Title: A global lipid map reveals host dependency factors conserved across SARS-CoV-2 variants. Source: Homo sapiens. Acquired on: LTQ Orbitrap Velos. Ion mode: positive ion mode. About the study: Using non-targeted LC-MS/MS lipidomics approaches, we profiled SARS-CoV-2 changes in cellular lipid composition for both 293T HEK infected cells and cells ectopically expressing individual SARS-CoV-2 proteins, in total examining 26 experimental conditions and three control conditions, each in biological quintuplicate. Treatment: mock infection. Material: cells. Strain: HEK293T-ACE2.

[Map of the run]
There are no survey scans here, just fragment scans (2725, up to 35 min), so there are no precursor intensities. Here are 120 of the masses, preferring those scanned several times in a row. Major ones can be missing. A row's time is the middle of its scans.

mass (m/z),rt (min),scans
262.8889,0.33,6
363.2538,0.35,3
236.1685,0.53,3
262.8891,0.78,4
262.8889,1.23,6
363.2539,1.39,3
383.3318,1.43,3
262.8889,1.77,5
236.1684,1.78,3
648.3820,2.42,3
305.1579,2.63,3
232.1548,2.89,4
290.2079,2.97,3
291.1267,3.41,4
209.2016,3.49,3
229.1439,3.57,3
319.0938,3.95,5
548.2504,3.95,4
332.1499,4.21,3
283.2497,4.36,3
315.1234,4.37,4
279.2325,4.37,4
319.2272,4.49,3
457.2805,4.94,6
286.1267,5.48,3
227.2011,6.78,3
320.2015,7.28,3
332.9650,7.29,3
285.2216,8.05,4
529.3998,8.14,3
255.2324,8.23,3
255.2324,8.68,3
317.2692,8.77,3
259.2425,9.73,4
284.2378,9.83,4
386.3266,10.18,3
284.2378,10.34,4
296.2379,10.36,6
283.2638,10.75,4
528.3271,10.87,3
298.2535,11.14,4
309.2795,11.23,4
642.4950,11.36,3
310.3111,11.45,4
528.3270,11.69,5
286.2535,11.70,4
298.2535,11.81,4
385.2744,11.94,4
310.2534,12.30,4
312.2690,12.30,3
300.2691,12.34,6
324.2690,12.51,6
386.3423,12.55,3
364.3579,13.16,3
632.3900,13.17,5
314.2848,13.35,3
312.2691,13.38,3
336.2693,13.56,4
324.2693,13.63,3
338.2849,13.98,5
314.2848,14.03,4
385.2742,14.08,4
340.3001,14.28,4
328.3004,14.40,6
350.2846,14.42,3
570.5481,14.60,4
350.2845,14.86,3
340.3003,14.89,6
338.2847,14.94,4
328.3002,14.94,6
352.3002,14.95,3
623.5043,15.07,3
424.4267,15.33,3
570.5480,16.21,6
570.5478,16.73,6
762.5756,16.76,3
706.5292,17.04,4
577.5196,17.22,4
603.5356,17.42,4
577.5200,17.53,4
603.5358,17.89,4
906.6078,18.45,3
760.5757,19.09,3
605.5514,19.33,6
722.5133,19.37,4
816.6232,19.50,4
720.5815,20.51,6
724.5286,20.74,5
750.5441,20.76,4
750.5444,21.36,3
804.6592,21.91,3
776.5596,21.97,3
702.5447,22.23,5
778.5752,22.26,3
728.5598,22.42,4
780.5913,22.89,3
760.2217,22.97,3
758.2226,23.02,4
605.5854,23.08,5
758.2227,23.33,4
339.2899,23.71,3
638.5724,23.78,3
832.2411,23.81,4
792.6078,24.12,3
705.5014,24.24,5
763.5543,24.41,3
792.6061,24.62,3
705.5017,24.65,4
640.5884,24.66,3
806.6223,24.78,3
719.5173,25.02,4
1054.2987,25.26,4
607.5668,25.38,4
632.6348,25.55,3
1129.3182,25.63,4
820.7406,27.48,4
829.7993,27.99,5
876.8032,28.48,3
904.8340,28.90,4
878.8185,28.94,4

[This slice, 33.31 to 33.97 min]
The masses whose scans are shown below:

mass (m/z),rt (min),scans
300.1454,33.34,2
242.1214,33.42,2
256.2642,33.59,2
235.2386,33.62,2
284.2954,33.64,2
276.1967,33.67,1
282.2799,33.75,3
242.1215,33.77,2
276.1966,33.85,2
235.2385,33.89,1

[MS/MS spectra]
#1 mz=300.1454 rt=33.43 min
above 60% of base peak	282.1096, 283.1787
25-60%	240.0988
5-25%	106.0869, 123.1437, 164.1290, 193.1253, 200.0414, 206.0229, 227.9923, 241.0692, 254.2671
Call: Low-mass fragments fit 164.1290 C7H18NO3+, 106.0869 C4H12NO2+.

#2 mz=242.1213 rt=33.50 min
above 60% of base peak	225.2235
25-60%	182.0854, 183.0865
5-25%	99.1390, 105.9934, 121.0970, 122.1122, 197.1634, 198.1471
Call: Tentative composition C12H20NO2S+. A better scan would help confirm this. Much of the strong signal is not assigned to this ion.

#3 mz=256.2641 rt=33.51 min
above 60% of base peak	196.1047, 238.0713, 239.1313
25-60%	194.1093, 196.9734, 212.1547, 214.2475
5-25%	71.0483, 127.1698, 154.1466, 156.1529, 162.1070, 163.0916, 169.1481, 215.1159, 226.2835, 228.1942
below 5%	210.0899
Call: Tentative composition C16H34NO+. A better scan would help confirm this. Much of the strong signal is not assigned to this ion.

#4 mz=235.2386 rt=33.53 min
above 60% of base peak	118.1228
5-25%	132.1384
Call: Tentative composition C12H31N2O2+.
Peak assignments: 118.1228: C6H16NO+ (C6H15NO lost); 132.1384: C7H18NO+ (C5H13NO lost)

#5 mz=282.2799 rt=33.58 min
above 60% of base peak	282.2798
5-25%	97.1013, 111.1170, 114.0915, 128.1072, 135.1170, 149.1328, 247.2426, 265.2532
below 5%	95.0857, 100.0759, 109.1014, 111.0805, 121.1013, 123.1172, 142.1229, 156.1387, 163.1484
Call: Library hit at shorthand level: FA 18:1 amide | C18H35NO | [M+H]+. The chain is known only by its carbons and double bonds.
Peak assignments: 95.0857: C7H11+ (C11H25NO lost); 97.1013: C7H13+ (C11H23NO lost); 100.0759: C5H10NO+ (C13H26 lost); 109.1014: C8H13+ (C10H23NO lost); 111.0805: C7H11O+ (C11H25N lost); 111.1170: C8H15+ (C10H21NO lost); 114.0915: C6H12NO+ (C12H24 lost); 121.1013: C9H13+; 123.1172: C9H15+ (C9H21NO lost); 128.1072: C7H14NO+ (C11H22 lost); 135.1170: C10H15+; 142.1229: C8H16NO+ (C10H20 lost); 149.1328: C11H17+; 156.1387: C9H18NO+ (C9H18 lost); 247.2426: C18H31+ (H2O + NH3 lost); 265.2532: C18H33O+ (NH3 lost); 282.2798: C18H36NO+ (precursor)

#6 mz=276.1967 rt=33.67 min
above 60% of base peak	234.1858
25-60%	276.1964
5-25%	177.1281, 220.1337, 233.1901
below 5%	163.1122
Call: The ion is C17H26NO2+.
Peak assignments: 163.1122: C11H15O+ (C6H11NO lost); 177.1281: C12H17O+ (C5H9NO lost); 220.1337: C13H18NO2+ (C4H8 lost); 233.1901: C16H25O+ (HNCO lost); 234.1858: C15H24NO+ (C2H2O lost); 276.1964: C17H26NO2+ (precursor)

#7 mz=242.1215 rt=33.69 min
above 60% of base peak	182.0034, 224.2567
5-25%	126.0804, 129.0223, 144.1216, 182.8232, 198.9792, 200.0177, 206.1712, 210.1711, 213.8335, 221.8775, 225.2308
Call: Tentative composition C12H20NO2S+. A better scan would help confirm this. Much of the strong signal is not assigned to this ion.

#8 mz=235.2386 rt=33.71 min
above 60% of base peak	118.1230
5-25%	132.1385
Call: Tentative composition C12H31N2O2+.
Peak assignments: 118.1230: C6H16NO+ (C6H15NO lost); 132.1385: C7H18NO+ (C5H13NO lost)

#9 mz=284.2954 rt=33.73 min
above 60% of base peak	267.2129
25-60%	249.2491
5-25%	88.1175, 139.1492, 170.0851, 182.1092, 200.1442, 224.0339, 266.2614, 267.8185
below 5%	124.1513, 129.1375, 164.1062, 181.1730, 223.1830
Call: Tentative composition C18H38NO+. Much of the strong signal is not assigned to this ion.

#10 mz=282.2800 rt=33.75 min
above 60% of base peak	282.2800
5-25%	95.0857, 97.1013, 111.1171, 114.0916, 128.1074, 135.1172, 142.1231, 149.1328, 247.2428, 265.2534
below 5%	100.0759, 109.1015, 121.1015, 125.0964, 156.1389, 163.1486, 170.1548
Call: FA 18:1 amide, C18H35NO, [M+H]+ (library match). Double-bond position and branching are not determined.
Peak assignments: 95.0857: C7H11+ (C11H25NO lost); 97.1013: C7H13+ (C11H23NO lost); 100.0759: C5H10NO+ (C13H26 lost); 109.1015: C8H13+ (C10H23NO lost); 111.1171: C8H15+ (C10H21NO lost); 114.0916: C6H12NO+ (C12H24 lost); 121.1015: C9H13+; 125.0964: C8H13O+ (C10H23N lost); 128.1074: C7H14NO+ (C11H22 lost); 135.1172: C10H15+; 142.1231: C8H16NO+ (C10H20 lost); 149.1328: C11H17+; 156.1389: C9H18NO+ (C9H18 lost); 170.1548: C10H20NO+ (C8H16 lost); 247.2428: C18H31+ (H2O + NH3 lost); 265.2534: C18H33O+ (NH3 lost); 282.2800: C18H36NO+ (precursor)

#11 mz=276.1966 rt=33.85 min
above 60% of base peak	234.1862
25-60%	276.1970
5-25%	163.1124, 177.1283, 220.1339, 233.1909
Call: The ion is C17H26NO2+.
Peak assignments: 163.1124: C11H15O+ (C6H11NO lost); 177.1283: C12H17O+ (C5H9NO lost); 220.1339: C13H18NO2+ (C4H8 lost); 233.1909: C16H25O+ (HNCO lost); 234.1862: C15H24NO+ (C2H2O lost); 276.1970: C17H26NO2+ (precursor)

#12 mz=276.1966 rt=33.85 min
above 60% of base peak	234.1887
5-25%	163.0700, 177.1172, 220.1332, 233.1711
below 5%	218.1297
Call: The ion is C17H26NO2+. A better scan would help confirm this. Much of the strong signal is not assigned to this ion.

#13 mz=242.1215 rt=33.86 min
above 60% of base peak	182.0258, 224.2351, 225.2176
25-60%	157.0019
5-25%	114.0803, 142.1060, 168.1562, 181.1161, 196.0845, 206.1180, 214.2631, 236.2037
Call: Tentative composition C12H20NO2S+. A better scan would help confirm this. Much of the strong signal is not assigned to this ion.

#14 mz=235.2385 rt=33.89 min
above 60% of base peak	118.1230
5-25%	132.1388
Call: Tentative composition C12H31N2O2+.
Peak assignments: 118.1230: C6H16NO+ (C6H15NO lost); 132.1388: C7H18NO+ (C5H13NO lost)

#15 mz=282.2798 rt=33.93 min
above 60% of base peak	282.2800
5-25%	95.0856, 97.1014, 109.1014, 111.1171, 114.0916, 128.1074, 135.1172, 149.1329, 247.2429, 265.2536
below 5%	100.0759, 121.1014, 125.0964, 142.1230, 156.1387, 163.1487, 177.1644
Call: FA 18:1 amide, C18H35NO, [M+H]+ (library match). (fatty acid amide).
Peak assignments: 95.0856: C7H11+ (C11H25NO lost); 97.1014: C7H13+ (C11H23NO lost); 100.0759: C5H10NO+ (C13H26 lost); 109.1014: C8H13+ (C10H23NO lost); 111.1171: C8H15+ (C10H21NO lost); 114.0916: C6H12NO+ (C12H24 lost); 121.1014: C9H13+; 125.0964: C8H13O+ (C10H23N lost); 128.1074: C7H14NO+ (C11H22 lost); 135.1172: C10H15+; 142.1230: C8H16NO+ (C10H20 lost); 149.1329: C11H17+; 156.1387: C9H18NO+ (C9H18 lost); 247.2429: C18H31+ (H2O + NH3 lost); 265.2536: C18H33O+ (NH3 lost); 282.2800: C18H36NO+ (precursor)

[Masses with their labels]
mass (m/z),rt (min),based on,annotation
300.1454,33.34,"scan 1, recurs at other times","no label (perhaps background, or a peak's tail)"
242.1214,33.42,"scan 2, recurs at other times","tentatively C12H20NO2S+ (the spectrum may be mixed) (perhaps background, or a peak's tail)"
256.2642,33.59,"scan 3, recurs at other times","tentatively C16H34NO+ (the spectrum may be mixed) (perhaps background, or a peak's tail)"
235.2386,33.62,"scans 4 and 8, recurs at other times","tentatively C12H31N2O2+ (perhaps background, or a peak's tail)"
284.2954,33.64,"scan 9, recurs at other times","tentatively C18H38NO+ (the spectrum may be mixed) (perhaps background, or a peak's tail)"
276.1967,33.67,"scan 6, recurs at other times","C17H26NO2+ (perhaps background, or a peak's tail)"
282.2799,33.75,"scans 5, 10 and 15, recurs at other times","putatively FA 18:1 amide, C18H35NO [M+H]+, usually a lab contaminant (perhaps background, or a peak's tail)"
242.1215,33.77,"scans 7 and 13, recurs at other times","tentatively C12H20NO2S+ (the spectrum may be mixed) (perhaps background, or a peak's tail)"
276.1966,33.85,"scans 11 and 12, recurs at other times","C17H26NO2+ (perhaps background, or a peak's tail)"
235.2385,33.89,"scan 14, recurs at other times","tentatively C12H31N2O2+ (perhaps background, or a peak's tail)"